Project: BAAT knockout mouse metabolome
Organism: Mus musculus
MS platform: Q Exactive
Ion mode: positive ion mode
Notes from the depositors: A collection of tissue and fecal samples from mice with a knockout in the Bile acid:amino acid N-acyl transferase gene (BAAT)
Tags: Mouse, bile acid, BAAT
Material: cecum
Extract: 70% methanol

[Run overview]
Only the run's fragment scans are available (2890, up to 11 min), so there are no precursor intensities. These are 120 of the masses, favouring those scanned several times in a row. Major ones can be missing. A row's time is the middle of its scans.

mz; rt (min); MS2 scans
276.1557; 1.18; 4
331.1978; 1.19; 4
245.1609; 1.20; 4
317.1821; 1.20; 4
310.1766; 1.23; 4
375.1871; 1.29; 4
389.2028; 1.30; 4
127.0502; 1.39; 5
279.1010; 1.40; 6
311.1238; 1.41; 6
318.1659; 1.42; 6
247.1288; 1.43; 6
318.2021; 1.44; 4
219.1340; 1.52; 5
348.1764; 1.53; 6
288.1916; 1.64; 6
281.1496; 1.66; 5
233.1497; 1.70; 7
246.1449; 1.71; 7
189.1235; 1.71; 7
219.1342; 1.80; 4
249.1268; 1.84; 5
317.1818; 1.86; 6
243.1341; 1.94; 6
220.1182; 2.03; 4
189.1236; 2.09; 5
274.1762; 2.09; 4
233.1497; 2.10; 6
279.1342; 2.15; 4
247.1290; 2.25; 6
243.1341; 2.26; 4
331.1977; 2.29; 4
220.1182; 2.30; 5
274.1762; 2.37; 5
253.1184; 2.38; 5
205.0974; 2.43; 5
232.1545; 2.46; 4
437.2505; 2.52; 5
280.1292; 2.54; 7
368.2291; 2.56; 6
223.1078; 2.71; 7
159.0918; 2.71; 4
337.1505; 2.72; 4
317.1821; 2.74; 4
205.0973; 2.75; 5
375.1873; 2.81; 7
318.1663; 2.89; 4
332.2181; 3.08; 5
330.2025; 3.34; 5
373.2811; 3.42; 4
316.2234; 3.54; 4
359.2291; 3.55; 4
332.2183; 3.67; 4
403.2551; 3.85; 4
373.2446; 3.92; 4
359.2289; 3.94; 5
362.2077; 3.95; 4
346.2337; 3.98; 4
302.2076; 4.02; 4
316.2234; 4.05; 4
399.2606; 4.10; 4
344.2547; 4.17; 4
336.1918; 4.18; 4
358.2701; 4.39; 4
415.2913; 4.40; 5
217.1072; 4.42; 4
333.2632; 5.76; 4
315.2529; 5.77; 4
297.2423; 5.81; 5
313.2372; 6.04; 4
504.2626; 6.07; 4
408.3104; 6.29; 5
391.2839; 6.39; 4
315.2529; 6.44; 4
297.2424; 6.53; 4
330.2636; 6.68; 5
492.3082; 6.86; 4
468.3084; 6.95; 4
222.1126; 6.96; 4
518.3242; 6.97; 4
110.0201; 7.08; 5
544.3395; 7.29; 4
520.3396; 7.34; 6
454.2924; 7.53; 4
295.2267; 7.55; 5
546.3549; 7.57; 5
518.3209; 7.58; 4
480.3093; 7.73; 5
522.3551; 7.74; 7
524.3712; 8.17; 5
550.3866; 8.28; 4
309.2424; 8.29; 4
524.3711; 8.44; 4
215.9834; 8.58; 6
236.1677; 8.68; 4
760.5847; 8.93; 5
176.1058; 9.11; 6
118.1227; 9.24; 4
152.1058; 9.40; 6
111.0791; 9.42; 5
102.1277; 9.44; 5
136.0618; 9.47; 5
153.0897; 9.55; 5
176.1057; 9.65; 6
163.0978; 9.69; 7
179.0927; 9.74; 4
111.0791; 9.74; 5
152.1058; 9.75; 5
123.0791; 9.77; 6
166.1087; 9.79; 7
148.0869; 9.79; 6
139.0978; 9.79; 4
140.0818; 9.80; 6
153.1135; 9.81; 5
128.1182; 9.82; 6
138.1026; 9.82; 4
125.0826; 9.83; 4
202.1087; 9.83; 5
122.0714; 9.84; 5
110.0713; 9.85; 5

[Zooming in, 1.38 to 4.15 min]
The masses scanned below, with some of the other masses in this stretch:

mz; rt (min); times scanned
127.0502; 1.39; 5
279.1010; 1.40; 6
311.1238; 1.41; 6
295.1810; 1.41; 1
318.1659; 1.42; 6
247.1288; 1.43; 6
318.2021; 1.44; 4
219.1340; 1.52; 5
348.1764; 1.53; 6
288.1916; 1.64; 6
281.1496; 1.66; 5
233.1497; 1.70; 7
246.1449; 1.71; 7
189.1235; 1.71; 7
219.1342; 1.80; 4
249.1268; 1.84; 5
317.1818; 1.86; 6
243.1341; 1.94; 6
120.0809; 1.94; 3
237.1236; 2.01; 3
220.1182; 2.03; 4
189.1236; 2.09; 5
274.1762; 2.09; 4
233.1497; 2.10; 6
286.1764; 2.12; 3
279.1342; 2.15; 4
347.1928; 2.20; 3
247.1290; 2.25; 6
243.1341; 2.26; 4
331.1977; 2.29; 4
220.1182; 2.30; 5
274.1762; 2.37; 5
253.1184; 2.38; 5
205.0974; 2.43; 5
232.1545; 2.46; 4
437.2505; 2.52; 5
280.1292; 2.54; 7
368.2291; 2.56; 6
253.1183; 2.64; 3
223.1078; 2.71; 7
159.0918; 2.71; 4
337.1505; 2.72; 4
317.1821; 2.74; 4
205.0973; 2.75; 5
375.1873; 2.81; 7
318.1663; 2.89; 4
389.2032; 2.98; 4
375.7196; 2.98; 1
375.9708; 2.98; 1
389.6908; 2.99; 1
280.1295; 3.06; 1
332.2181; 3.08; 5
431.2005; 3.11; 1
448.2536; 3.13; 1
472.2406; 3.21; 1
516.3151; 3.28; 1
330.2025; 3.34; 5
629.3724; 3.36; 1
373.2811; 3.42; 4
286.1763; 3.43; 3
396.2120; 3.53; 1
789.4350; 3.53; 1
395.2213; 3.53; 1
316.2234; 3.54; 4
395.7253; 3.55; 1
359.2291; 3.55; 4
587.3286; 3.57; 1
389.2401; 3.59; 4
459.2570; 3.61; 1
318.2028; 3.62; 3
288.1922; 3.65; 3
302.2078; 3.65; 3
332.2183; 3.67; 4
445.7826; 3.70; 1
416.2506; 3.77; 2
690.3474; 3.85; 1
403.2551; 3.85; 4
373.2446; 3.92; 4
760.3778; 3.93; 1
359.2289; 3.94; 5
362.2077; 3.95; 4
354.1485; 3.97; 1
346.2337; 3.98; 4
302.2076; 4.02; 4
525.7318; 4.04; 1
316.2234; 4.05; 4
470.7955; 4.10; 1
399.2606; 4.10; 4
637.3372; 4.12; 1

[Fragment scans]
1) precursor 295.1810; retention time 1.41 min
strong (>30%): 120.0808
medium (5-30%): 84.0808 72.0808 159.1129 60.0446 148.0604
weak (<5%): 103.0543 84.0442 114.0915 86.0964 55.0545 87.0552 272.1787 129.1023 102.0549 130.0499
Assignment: Small ions: 159.1129 C7H15N2O2+, 120.0808 C8H10N+, 84.0808 C5H10N+, 72.0808 C4H10N+, 60.0446 C2H6NO+. Possible markers: 120.0808 (phenylalanine immonium), 84.0808 (lysine or pipecolate immonium). Candidate ion formulas, none certain: C19H23N2O+ 0.10.

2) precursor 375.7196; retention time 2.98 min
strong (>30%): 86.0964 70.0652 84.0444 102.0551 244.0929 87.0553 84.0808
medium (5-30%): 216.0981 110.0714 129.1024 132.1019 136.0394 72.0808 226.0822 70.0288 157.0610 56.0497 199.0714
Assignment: Small ions: 157.0610 C6H9N2O3+, 132.1019 C6H14NO2+, 129.1024 C6H13N2O+, 110.0714 C5H8N3+, 102.0551 C4H8NO2+, 87.0553 C3H7N2O+, 86.0964 C5H12N+, 84.0808 C5H10N+, 84.0444 C4H6NO+, 72.0808 C4H10N+, 70.0652 C4H8N+, 70.0288 C3H4NO+, 56.0497 C3H6N+. Possible markers: 110.0714 (histidine immonium), 86.0964 (leucine or isoleucine immonium), 84.0808 (lysine or pipecolate immonium).

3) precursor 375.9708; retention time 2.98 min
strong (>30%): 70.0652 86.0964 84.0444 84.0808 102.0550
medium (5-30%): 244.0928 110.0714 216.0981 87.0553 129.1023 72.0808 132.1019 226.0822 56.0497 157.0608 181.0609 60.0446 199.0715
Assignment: Small ions: 157.0608 C6H9N2O3+, 132.1019 C6H14NO2+, 129.1023 C6H13N2O+, 110.0714 C5H8N3+, 102.0550 C4H8NO2+, 87.0553 C3H7N2O+, 86.0964 C5H12N+, 84.0808 C5H10N+, 84.0444 C4H6NO+, 72.0808 C4H10N+, 70.0652 C4H8N+, 60.0446 C2H6NO+, 56.0497 C3H6N+. Possible markers: 110.0714 (histidine immonium), 86.0964 (leucine or isoleucine immonium), 84.0808 (lysine or pipecolate immonium).

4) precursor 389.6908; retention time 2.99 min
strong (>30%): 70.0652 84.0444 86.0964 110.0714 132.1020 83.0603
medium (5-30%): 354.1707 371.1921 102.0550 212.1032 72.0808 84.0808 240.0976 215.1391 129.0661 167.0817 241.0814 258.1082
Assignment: Small ions: 167.0817 C8H11N2O2+, 132.1020 C6H14NO2+, 129.0661 C5H9N2O2+, 110.0714 C5H8N3+, 102.0550 C4H8NO2+, 86.0964 C5H12N+, 84.0808 C5H10N+, 84.0444 C4H6NO+, 83.0603 C4H7N2+, 72.0808 C4H10N+, 70.0652 C4H8N+. Possible markers: 110.0714 (histidine immonium), 86.0964 (leucine or isoleucine immonium), 84.0444 (glutamate or glutamine fragment).

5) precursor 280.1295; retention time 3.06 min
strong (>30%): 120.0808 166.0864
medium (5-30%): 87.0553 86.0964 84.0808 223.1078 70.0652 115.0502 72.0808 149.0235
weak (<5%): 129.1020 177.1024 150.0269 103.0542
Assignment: Likely Gly-Gly-Phe, NCC(=O)NCC(=O)NC(Cc1ccccc1)C(=O)O or a close isomer (C13H17N3O4, [M+H]+). Likely class: Carboxylic acids and derivatives.
Annotated peaks: 70.0652 C4H8N+ | 72.0808 C4H10N+ | 84.0808 C5H10N+ (loss of C8H8N2O4) | 86.0964 C5H12N+ (loss of C8H6N2O4) | 87.0553 C3H7N2O+ (loss of C10H11NO3) | 115.0502 C4H7N2O2+ (loss of C9H11NO2) | 120.0808 C8H10N+ (loss of C5H8N2O4) | 129.1020 C6H13N2O+ (loss of C7H5NO3) | 149.0235 C8H5O3+ (loss of C5H13N3O) | 166.0864 C9H12NO2+ (loss of C4H6N2O2) | 223.1078 C11H15N2O3+ (loss of C2H3NO)

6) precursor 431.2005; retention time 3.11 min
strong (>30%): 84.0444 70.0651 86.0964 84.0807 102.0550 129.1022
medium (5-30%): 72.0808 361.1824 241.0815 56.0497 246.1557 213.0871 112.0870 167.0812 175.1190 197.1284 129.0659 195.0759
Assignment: Small ions: 167.0812 C8H11N2O2+, 129.1022 C6H13N2O+, 129.0659 C5H9N2O2+, 112.0870 C5H10N3+, 102.0550 C4H8NO2+, 86.0964 C5H12N+, 84.0807 C5H10N+, 84.0444 C4H6NO+, 72.0808 C4H10N+, 70.0651 C4H8N+, 56.0497 C3H6N+. Possible markers: 86.0964 (leucine or isoleucine immonium), 84.0807 (lysine or pipecolate immonium), 84.0444 (glutamate or glutamine fragment).

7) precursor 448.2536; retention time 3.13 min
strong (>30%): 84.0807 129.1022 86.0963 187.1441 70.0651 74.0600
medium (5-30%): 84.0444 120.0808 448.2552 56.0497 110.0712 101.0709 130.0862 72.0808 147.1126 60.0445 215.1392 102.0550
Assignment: Small ions: 147.1126 C6H15N2O2+, 130.0862 C6H12NO2+, 129.1022 C6H13N2O+, 120.0808 C8H10N+, 110.0712 C5H8N3+, 102.0550 C4H8NO2+, 101.0709 C4H9N2O+, 86.0963 C5H12N+, 84.0807 C5H10N+, 84.0444 C4H6NO+, 74.0600 C3H8NO+, 72.0808 C4H10N+, 70.0651 C4H8N+, 60.0445 C2H6NO+, 56.0497 C3H6N+. Possible markers: 120.0808 (phenylalanine immonium), 110.0712 (histidine immonium), 86.0963 (leucine or isoleucine immonium).

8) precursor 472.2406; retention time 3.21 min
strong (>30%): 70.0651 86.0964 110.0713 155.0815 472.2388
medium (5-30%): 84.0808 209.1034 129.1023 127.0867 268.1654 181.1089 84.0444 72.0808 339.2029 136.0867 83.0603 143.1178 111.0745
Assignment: Likely formula C20H33N5O8 ([M+H]+, ion C20H34N5O8+). Likely class: Polypeptides. This scan alone may not settle the call.
Annotated peaks: 70.0651 C4H8N+ | 72.0808 C4H10N+ | 83.0603 C4H7N2+ | 84.0444 C4H6NO+ | 84.0808 C5H10N+ | 86.0964 C5H12N+ | 110.0713 C5H8N3+ | 127.0867 C6H11N2O+ | 129.1023 C6H13N2O+ | 136.0867 C7H10N3+ | 143.1178 C7H15N2O+ | 155.0815 C7H11N2O2+ | 181.1089 C8H13N4O+ | 209.1034 C9H13N4O2+ | 268.1654 C13H22N3O3+ | 339.2029 C16H27N4O4+ (loss of C4H7NO4) | 472.2388 C20H34N5O8+ precursor

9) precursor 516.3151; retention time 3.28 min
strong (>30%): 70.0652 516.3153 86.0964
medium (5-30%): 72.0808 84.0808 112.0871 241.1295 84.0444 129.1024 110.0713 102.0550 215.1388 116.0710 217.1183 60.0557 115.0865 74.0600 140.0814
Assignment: Best ion formula, uncertain: C22H42N7O7+. This scan alone may not settle the call.
Annotated peaks: 70.0652 C4H8N+ | 72.0808 C4H10N+ | 74.0600 C3H8NO+ | 84.0444 C4H6NO+ | 84.0808 C5H10N+ | 86.0964 C5H12N+ | 102.0550 C4H8NO2+ | 110.0713 C5H8N3+ | 112.0871 C5H10N3+ | 115.0865 C5H11N2O+ | 116.0710 C5H10NO2+ | 129.1024 C6H13N2O+ | 140.0814 C6H10N3O+ | 215.1388 C10H19N2O3+ | 217.1183 C9H17N2O4+ | 241.1295 C10H17N4O3+ | 516.3153 C22H42N7O7+ precursor

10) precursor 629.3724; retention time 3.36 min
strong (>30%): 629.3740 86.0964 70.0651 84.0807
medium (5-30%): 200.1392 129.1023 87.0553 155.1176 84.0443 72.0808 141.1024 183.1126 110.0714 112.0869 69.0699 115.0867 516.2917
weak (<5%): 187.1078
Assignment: Small ions: 155.1176 C8H15N2O+, 141.1024 C7H13N2O+, 129.1023 C6H13N2O+, 115.0867 C5H11N2O+, 112.0869 C5H10N3+, 110.0714 C5H8N3+, 87.0553 C3H7N2O+, 86.0964 C5H12N+, 84.0807 C5H10N+, 84.0443 C4H6NO+, 72.0808 C4H10N+, 70.0651 C4H8N+, 69.0699 C5H9+. Possible markers: 86.0964 (leucine or isoleucine immonium), 84.0807 (lysine or pipecolate immonium), 70.0651 (proline immonium). Candidate ion formulas, none certain: C34H53N4O5S+ 0.13.

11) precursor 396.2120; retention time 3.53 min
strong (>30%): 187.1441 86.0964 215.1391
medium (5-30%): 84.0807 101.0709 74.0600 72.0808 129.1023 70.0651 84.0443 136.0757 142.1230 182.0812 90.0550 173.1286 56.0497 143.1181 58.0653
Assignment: Likely formula C19H29N3O6 ([M+H]+, ion C19H30N3O6+). Likely class: Polypeptides.
Annotated peaks: 56.0497 C3H6N+ | 58.0653 C3H8N+ | 70.0651 C4H8N+ | 72.0808 C4H10N+ | 74.0600 C3H8NO+ | 84.0443 C4H6NO+ | 84.0807 C5H10N+ | 86.0964 C5H12N+ | 90.0550 C3H8NO2+ | 101.0709 C4H9N2O+ | 129.1023 C6H13N2O+ | 136.0757 C8H10NO+ | 142.1230 C8H16NO+ | 143.1181 C7H15N2O+ | 173.1286 C8H17N2O2+ | 182.0812 C9H12NO3+ | 187.1441 C9H19N2O2+ | 215.1391 C10H19N2O3+ (loss of C9H11NO3)
Candidates for C19H29N3O6 [M+H]+, with the chance of each: Thr-Leu-Tyr, CC(C)CC(NC(=O)C(N)C(C)O)C(=O)NC(Cc1ccc(O)cc1)C(=O)O: 0.27 | Thr-Ile-Tyr, CCC(C)C(NC(=O)C(N)C(C)O)C(=O)NC(Cc1ccc(O)cc1)C(=O)O: 0.11 | other: 0.62

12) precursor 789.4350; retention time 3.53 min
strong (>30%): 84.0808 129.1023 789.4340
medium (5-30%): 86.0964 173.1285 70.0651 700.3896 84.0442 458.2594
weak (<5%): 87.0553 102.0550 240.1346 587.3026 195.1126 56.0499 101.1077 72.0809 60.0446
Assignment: Small ions: 173.1285 C8H17N2O2+, 129.1023 C6H13N2O+, 86.0964 C5H12N+, 84.0808 C5H10N+, 84.0442 C4H6NO+, 70.0651 C4H8N+. Possible markers: 86.0964 (leucine or isoleucine immonium), 84.0808 (lysine or pipecolate immonium).

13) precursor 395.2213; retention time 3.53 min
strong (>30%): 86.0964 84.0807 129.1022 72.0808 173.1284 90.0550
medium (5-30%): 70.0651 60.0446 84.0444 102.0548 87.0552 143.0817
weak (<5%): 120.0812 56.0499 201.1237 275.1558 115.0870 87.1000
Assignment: Small ions: 173.1284 C8H17N2O2+, 143.0817 C6H11N2O2+, 129.1022 C6H13N2O+, 102.0548 C4H8NO2+, 90.0550 C3H8NO2+, 87.0552 C3H7N2O+, 86.0964 C5H12N+, 84.0807 C5H10N+, 84.0444 C4H6NO+, 72.0808 C4H10N+, 70.0651 C4H8N+, 60.0446 C2H6NO+. Possible markers: 86.0964 (leucine or isoleucine immonium), 84.0807 (lysine or pipecolate immonium), 84.0444 (glutamate or glutamine fragment). Candidate ion formulas, none certain: C17H35N2O6S+ 0.47.

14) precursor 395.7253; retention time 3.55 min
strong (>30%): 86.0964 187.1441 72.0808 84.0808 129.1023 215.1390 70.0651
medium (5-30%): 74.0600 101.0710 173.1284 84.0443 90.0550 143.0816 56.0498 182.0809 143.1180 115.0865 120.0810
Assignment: Small ions: 173.1284 C8H17N2O2+, 143.1180 C7H15N2O+, 143.0816 C6H11N2O2+, 129.1023 C6H13N2O+, 120.0810 C8H10N+, 115.0865 C5H11N2O+, 101.0710 C4H9N2O+, 90.0550 C3H8NO2+, 86.0964 C5H12N+, 84.0808 C5H10N+, 84.0443 C4H6NO+, 74.0600 C3H8NO+, 72.0808 C4H10N+, 70.0651 C4H8N+, 56.0498 C3H6N+. Possible markers: 86.0964 (leucine or isoleucine immonium), 84.0808 (lysine or pipecolate immonium), 70.0651 (proline immonium).

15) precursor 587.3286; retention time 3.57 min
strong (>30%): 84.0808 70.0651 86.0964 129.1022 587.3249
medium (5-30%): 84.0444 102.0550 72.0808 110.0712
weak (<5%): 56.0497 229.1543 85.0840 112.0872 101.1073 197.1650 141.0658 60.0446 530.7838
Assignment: Small ions: 129.1022 C6H13N2O+, 110.0712 C5H8N3+, 102.0550 C4H8NO2+, 86.0964 C5H12N+, 84.0808 C5H10N+, 84.0444 C4H6NO+, 72.0808 C4H10N+, 70.0651 C4H8N+. Possible markers: 86.0964 (leucine or isoleucine immonium), 84.0808 (lysine or pipecolate immonium), 70.0651 (proline immonium). Candidate ion formulas, none certain: C27H47N4O10+ 0.08.

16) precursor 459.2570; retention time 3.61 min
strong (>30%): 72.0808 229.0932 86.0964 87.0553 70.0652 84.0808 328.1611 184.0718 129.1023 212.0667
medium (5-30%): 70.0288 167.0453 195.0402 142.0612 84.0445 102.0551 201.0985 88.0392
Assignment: Small ions: 142.0612 C5H8N3O2+, 129.1023 C6H13N2O+, 102.0551 C4H8NO2+, 88.0392 C3H6NO2+, 87.0553 C3H7N2O+, 86.0964 C5H12N+, 84.0808 C5H10N+, 84.0445 C4H6NO+, 72.0808 C4H10N+, 70.0652 C4H8N+, 70.0288 C3H4NO+. Possible markers: 84.0808 (lysine or pipecolate immonium), 84.0445 (glutamate or glutamine fragment), 70.0652 (proline immonium). Candidate ion formulas, none certain: C19H35N6O7+ 0.11.

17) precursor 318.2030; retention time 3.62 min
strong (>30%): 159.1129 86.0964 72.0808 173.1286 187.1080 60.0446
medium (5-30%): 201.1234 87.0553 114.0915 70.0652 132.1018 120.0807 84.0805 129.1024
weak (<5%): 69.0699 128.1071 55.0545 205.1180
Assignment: Likely formula C14H27N3O5 ([M+H]+, ion C14H28N3O5+). Likely class: Carboxylic acids and derivatives.
Annotated peaks: 60.0446 C2H6NO+ | 69.0699 C5H9+ | 70.0652 C4H8N+ | 72.0808 C4H10N+ | 84.0805 C5H10N+ | 86.0964 C5H12N+ | 87.0553 C3H7N2O+ | 114.0915 C6H12NO+ | 120.0807 C8H10N+ | 129.1024 C6H13N2O+ (loss of C8H15NO4) | 132.1018 C6H14NO2+ (loss of C8H14N2O3) | 159.1129 C7H15N2O2+ (loss of C7H13NO3) | 173.1286 C8H17N2O2+ (loss of C6H11NO3) | 187.1080 C8H15N2O3+ (loss of C6H13NO2) | 201.1234 C9H17N2O3+ (loss of C5H11NO2)
Candidates for C14H27N3O5 [M+H]+, with the chance of each: Ser-Val-Leu, CC(C)CC(NC(=O)C(NC(=O)C(N)CO)C(C)C)C(=O)O: 0.14 | Ser-Val-Ile, CCC(C)C(NC(=O)C(NC(=O)C(N)CO)C(C)C)C(=O)O: 0.12 | other: 0.74

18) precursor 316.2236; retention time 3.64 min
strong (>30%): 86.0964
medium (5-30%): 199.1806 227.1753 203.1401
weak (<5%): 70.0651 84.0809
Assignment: Likely formula C15H29N3O4 ([M+H]+, ion C15H30N3O4+). Likely class: Polypeptides.
Annotated peaks: 86.0964 C5H12N+ | 199.1806 C11H23N2O+ (loss of C4H7NO3) | 227.1753 C12H23N2O2+ (loss of C3H7NO2)
Candidates for C15H29N3O4 [M+H]+, with the chance of each: Ile-Ile-Ala, CCC(C)C(N)C(=O)NC(C(=O)NC(C)C(=O)O)C(C)CC: 0.09 | Leu-Leu-Ala, CC(C)CC(N)C(=O)NC(CC(C)C)C(=O)NC(C)C(=O)O: 0.06 | Ile-Leu-Ala, CCC(C)C(N)C(=O)NC(CC(C)C)C(=O)NC(C)C(=O)O: 0.06 | Leu-Ile-Ala, CCC(C)C(NC(=O)C(N)CC(C)C)C(=O)NC(C)C(=O)O: 0.05 | other: 0.74

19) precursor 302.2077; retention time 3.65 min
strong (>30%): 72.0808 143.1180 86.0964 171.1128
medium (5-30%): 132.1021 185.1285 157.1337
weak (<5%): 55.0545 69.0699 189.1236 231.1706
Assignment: Likely formula C14H27N3O4 ([M+H]+, ion C14H28N3O4+).
Annotated peaks: 55.0545 C4H7+ | 72.0808 C4H10N+ | 86.0964 C5H12N+ | 132.1021 C6H14NO2+ (loss of C8H14N2O2) | 143.1180 C7H15N2O+ (loss of C7H13NO3) | 157.1337 C8H17N2O+ (loss of C6H11NO3) | 171.1128 C8H15N2O2+ (loss of C6H13NO2) | 185.1285 C9H17N2O2+ (loss of C5H11NO2)
Candidates for C14H27N3O4 [M+H]+, with the chance of each: Ala-Val-Ile, CCC(C)C(NC(=O)C(NC(=O)C(C)N)C(C)C)C(=O)O: 0.18 | Ala-Val-Leu, CC(C)CC(NC(=O)C(NC(=O)C(C)N)C(C)C)C(=O)O: 0.12 | other: 0.70

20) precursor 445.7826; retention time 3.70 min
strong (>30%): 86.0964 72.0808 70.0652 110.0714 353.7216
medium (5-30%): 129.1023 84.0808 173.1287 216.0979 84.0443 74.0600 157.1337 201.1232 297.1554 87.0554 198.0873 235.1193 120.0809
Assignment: Small ions: 173.1287 C8H17N2O2+, 157.1337 C8H17N2O+, 129.1023 C6H13N2O+, 120.0809 C8H10N+, 110.0714 C5H8N3+, 87.0554 C3H7N2O+, 86.0964 C5H12N+, 84.0808 C5H10N+, 84.0443 C4H6NO+, 74.0600 C3H8NO+, 72.0808 C4H10N+, 70.0652 C4H8N+. Possible markers: 110.0714 (histidine immonium), 86.0964 (leucine or isoleucine immonium), 84.0808 (lysine or pipecolate immonium).

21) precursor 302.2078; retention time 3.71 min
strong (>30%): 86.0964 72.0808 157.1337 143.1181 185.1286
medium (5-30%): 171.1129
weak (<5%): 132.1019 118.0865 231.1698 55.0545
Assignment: Likely formula C14H27N3O4 ([M+H]+, ion C14H28N3O4+).
Annotated peaks: 72.0808 C4H10N+ | 86.0964 C5H12N+ | 118.0865 C5H12NO2+ (loss of C9H16N2O2) | 132.1019 C6H14NO2+ (loss of C8H14N2O2) | 143.1181 C7H15N2O+ (loss of C7H13NO3) | 157.1337 C8H17N2O+ (loss of C6H11NO3) | 171.1129 C8H15N2O2+ (loss of C6H13NO2) | 185.1286 C9H17N2O2+ (loss of C5H11NO2) | 231.1698 C11H23N2O3+ (loss of C3H5NO)
Candidates for C14H27N3O4 [M+H]+, with the chance of each: Ala-Val-Ile, CCC(C)C(NC(=O)C(NC(=O)C(C)N)C(C)C)C(=O)O: 0.17 | Ala-Val-Leu, CC(C)CC(NC(=O)C(NC(=O)C(C)N)C(C)C)C(=O)O: 0.12 | other: 0.71

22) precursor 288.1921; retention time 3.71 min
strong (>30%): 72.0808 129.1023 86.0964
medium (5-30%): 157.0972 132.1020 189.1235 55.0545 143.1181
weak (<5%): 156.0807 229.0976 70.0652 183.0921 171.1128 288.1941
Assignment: Likely formula C13H25N3O4 ([M+H]+, ion C13H26N3O4+).
Annotated peaks: 55.0545 C4H7+ | 72.0808 C4H10N+ | 86.0964 C5H12N+ | 129.1023 C6H13N2O+ (loss of C7H13NO3) | 132.1020 C6H14NO2+ (loss of C7H12N2O2) | 143.1181 C7H15N2O+ (loss of C6H11NO3) | 157.0972 C7H13N2O2+ (loss of C6H13NO2) | 189.1235 C8H17N2O3+ (loss of C5H9NO) | 288.1941 C13H26N3O4+ precursor
Candidates for C13H25N3O4 [M+H]+, with the chance of each: Val-Gly-Ile, CCC(C)C(NC(=O)CNC(=O)C(N)C(C)C)C(=O)O: 0.14 | Val-Gly-Leu, CC(C)CC(NC(=O)CNC(=O)C(N)C(C)C)C(=O)O: 0.11 | Gly-Val-Leu, CC(C)CC(NC(=O)C(NC(=O)CN)C(C)C)C(=O)O: 0.03 | other: 0.72

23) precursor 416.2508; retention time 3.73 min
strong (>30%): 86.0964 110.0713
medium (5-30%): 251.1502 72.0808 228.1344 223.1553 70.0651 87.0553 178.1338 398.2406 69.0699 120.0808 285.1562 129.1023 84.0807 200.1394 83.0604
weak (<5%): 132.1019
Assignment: Likely formula C18H33N5O6 ([M+H]+, ion C18H34N5O6+). Likely class: Polypeptides.
Annotated peaks: 69.0699 C5H9+ | 70.0651 C4H8N+ | 72.0808 C4H10N+ | 83.0604 C4H7N2+ | 84.0807 C5H10N+ | 86.0964 C5H12N+ | 87.0553 C3H7N2O+ | 110.0713 C5H8N3+ | 120.0808 C8H10N+ | 129.1023 C6H13N2O+ | 132.1019 C6H14NO2+ | 178.1338 C10H16N3+ | 200.1394 C9H18N3O2+ | 223.1553 C11H19N4O+ (loss of C7H15NO5) | 228.1344 C10H18N3O3+ (loss of C8H16N2O3) | 251.1502 C12H19N4O2+ (loss of C6H15NO4) | 285.1562 C12H21N4O4+ (loss of C6H13NO2) | 398.2406 C18H32N5O5+ (loss of H2O)

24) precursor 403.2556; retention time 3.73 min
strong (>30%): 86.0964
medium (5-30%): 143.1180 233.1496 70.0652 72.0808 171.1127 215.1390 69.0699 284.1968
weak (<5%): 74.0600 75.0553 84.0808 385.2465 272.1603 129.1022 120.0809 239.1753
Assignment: Likely formula C18H34N4O6 ([M+H]+, ion C18H35N4O6+). Likely class: Polypeptides.
Annotated peaks: 69.0699 C5H9+ | 70.0652 C4H8N+ | 72.0808 C4H10N+ | 86.0964 C5H12N+ | 143.1180 C7H15N2O+ | 171.1127 C8H15N2O2+ | 215.1390 C10H19N2O3+ (loss of C8H16N2O3) | 233.1496 C10H21N2O4+ (loss of C8H14N2O2) | 284.1968 C14H26N3O3+ (loss of C4H9NO3)

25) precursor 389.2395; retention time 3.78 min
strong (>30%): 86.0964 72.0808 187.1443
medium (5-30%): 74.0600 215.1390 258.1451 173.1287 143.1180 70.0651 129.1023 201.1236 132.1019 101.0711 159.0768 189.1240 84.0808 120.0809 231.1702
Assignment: Likely formula C17H32N4O6 ([M+H]+, ion C17H33N4O6+).
Annotated peaks: 70.0651 C4H8N+ | 72.0808 C4H10N+ | 74.0600 C3H8NO+ | 84.0808 C5H10N+ | 86.0964 C5H12N+ | 101.0711 C4H9N2O+ | 120.0809 C8H10N+ | 129.1023 C6H13N2O+ | 132.1019 C6H14NO2+ | 143.1180 C7H15N2O+ | 159.0768 C6H11N2O3+ | 173.1287 C8H17N2O2+ | 187.1443 C9H19N2O2+ | 189.1240 C8H17N2O3+ | 201.1236 C9H17N2O3+ (loss of C8H16N2O3) | 215.1390 C10H19N2O3+ (loss of C7H14N2O3) | 231.1702 C11H23N2O3+ (loss of C6H10N2O3) | 258.1451 C11H20N3O4+ (loss of C6H13NO2)

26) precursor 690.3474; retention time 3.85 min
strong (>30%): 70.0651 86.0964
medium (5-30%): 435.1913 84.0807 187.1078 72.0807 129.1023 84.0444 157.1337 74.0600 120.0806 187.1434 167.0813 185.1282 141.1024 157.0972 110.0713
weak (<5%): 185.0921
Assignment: Likely formula C29H51N7O10S ([M+H]+, ion C29H52N7O10S+). Likely class: Polypeptides. This scan alone may not settle the call.
Annotated peaks: 70.0651 C4H8N+ | 72.0807 C4H10N+ | 74.0600 C3H8NO+ | 84.0444 C4H6NO+ | 84.0807 C5H10N+ | 86.0964 C5H12N+ | 110.0713 C5H8N3+ | 120.0806 C8H10N+ | 129.1023 C6H13N2O+ | 141.1024 C7H13N2O+ | 157.0972 C7H13N2O2+ | 157.1337 C8H17N2O+ | 167.0813 C8H11N2O2+ | 185.0921 C8H13N2O3+ | 185.1282 C9H17N2O2+ | 187.1078 C8H15N2O3+ | 187.1434 C9H19N2O2+ | 435.1913 C17H31N4O7S+

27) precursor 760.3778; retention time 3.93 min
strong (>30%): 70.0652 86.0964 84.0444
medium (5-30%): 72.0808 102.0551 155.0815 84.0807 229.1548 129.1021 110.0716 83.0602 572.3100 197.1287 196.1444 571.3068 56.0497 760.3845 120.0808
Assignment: Small ions: 155.0815 C7H11N2O2+, 129.1021 C6H13N2O+, 120.0808 C8H10N+, 110.0716 C5H8N3+, 102.0551 C4H8NO2+, 86.0964 C5H12N+, 84.0807 C5H10N+, 84.0444 C4H6NO+, 83.0602 C4H7N2+, 72.0808 C4H10N+, 70.0652 C4H8N+, 56.0497 C3H6N+. Possible markers: 86.0964 (leucine or isoleucine immonium), 84.0807 (lysine or pipecolate immonium), 84.0444 (glutamate or glutamine fragment).

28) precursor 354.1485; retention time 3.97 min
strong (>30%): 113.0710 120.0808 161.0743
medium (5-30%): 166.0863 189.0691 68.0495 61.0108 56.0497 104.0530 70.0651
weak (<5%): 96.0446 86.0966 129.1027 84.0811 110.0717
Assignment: Likely Gly-Met-Phe, CSCCC(NC(=O)CN)C(=O)NC(Cc1ccccc1)C(=O)O or a close isomer (C16H23N3O4S, [M+H]+). Likely class: Carboxylic acids and derivatives.
Annotated peaks: 56.0497 C3H6N+ | 61.0108 C2H5S+ | 68.0495 C4H6N+ | 70.0651 C4H8N+ | 86.0966 C5H12N+ | 96.0446 C5H6NO+ | 104.0530 C4H10NS+ | 113.0710 C5H9N2O+ | 120.0808 C8H10N+ | 129.1027 C6H13N2O+ | 161.0743 C6H13N2OS+ (loss of C10H11NO3) | 166.0863 C9H12NO2+ (loss of C7H12N2O2S)

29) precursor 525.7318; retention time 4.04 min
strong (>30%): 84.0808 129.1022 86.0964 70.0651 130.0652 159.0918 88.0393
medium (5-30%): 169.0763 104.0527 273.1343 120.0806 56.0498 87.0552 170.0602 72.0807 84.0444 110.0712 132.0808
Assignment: Small ions: 159.0918 C10H11N2+, 132.0808 C9H10N+, 130.0652 C9H8N+, 129.1022 C6H13N2O+, 120.0806 C8H10N+, 110.0712 C5H8N3+, 88.0393 C3H6NO2+, 87.0552 C3H7N2O+, 86.0964 C5H12N+, 84.0808 C5H10N+, 84.0444 C4H6NO+, 72.0807 C4H10N+, 70.0651 C4H8N+, 56.0498 C3H6N+. Possible markers: 159.0918 (tryptophan immonium), 130.0652 (indole methylene), 120.0806 (phenylalanine immonium).

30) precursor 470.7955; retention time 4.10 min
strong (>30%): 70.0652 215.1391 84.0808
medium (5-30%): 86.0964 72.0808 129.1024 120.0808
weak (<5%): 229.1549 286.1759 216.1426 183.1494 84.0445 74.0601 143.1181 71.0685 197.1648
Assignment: Small ions: 129.1024 C6H13N2O+, 120.0808 C8H10N+, 86.0964 C5H12N+, 84.0808 C5H10N+, 72.0808 C4H10N+, 70.0652 C4H8N+. Possible markers: 86.0964 (leucine or isoleucine immonium), 84.0808 (lysine or pipecolate immonium), 70.0652 (proline immonium).

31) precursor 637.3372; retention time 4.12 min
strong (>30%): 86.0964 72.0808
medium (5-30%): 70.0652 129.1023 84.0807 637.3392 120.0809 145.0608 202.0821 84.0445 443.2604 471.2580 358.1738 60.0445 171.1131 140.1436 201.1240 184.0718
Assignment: Small ions: 171.1131 C8H15N2O2+, 145.0608 C5H9N2O3+, 140.1436 C9H18N+, 129.1023 C6H13N2O+, 120.0809 C8H10N+, 86.0964 C5H12N+, 84.0807 C5H10N+, 84.0445 C4H6NO+, 72.0808 C4H10N+, 70.0652 C4H8N+, 60.0445 C2H6NO+. Possible markers: 120.0809 (phenylalanine immonium), 84.0807 (lysine or pipecolate immonium), 70.0652 (proline immonium).

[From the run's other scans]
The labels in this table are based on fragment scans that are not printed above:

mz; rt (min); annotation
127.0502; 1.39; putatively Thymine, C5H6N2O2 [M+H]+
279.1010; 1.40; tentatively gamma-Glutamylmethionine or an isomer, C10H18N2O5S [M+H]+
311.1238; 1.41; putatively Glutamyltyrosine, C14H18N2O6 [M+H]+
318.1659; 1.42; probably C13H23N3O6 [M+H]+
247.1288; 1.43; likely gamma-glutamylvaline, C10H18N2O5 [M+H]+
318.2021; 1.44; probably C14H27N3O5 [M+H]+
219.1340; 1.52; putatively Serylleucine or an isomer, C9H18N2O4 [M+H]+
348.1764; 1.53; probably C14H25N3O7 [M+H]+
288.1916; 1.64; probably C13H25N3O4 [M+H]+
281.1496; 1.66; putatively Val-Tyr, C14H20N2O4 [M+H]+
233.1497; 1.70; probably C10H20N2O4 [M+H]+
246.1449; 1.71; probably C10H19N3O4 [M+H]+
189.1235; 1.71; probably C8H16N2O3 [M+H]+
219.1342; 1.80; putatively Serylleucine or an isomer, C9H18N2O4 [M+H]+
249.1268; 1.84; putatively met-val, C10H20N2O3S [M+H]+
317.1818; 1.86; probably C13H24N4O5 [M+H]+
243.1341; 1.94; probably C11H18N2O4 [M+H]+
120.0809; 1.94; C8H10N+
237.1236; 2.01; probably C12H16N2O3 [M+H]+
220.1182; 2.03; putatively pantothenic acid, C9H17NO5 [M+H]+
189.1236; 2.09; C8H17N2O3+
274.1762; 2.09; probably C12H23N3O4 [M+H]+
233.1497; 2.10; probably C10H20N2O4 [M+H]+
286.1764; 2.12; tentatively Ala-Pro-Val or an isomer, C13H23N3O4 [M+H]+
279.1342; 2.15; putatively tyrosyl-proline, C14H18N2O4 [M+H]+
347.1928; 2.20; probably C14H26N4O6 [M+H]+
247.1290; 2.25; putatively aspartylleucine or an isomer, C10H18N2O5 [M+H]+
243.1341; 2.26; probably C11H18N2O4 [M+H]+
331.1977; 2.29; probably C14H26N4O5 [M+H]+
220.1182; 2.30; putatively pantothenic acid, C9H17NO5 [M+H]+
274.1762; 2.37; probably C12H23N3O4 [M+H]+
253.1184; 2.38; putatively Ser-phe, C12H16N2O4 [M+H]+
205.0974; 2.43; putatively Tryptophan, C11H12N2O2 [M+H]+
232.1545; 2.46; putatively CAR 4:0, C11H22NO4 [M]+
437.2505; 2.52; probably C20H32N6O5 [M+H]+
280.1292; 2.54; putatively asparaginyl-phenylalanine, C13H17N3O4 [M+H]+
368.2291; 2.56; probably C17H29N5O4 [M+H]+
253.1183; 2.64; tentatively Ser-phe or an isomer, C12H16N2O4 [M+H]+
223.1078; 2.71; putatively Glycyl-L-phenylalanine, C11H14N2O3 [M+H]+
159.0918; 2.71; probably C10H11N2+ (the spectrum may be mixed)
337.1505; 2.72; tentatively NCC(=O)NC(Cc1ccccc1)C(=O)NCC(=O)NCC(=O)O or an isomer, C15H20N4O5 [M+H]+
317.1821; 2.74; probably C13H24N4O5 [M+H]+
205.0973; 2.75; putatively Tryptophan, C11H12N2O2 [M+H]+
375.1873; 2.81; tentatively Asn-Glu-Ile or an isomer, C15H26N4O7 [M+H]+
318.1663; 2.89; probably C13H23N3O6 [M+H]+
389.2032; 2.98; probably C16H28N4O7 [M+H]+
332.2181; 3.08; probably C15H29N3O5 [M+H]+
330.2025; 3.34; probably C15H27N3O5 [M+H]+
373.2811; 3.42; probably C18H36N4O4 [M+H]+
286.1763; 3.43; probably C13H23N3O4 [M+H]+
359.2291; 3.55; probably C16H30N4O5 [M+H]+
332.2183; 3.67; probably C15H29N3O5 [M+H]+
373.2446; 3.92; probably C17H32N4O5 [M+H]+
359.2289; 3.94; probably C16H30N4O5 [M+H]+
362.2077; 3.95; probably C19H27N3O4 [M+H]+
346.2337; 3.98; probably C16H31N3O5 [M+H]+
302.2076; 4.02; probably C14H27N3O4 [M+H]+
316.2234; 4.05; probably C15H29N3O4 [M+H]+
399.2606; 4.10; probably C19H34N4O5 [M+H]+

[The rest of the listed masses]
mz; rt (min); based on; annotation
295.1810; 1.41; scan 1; unknown
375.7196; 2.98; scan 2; unknown
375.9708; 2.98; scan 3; unknown
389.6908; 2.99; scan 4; unknown
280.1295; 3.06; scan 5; likely Gly-Gly-Phe or an isomer, C13H17N3O4 [M+H]+
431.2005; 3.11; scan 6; unknown
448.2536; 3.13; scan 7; unknown
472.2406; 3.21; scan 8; probably C20H33N5O8 [M+H]+
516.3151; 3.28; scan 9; tentatively C22H42N7O7+
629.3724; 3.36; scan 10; unknown
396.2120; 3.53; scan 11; probably C19H29N3O6 [M+H]+
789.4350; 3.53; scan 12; unknown
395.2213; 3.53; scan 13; unknown
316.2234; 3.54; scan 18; probably C15H29N3O4 [M+H]+
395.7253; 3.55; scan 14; unknown
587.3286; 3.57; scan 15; unknown
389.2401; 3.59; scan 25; probably C17H32N4O6 [M+H]+
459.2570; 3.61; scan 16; unknown
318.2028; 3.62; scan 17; probably C14H27N3O5 [M+H]+
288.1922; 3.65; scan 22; probably C13H25N3O4 [M+H]+
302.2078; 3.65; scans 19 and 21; probably C14H27N3O4 [M+H]+
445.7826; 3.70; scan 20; unknown
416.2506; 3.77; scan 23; probably C18H33N5O6 [M+H]+
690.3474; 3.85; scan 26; probably C29H51N7O10S [M+H]+
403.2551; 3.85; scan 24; probably C18H34N4O6 [M+H]+
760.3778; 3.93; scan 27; unknown
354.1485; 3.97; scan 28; likely Gly-Met-Phe or an isomer, C16H23N3O4S [M+H]+
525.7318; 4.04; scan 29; unknown
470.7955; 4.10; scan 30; unknown
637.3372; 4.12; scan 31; unknown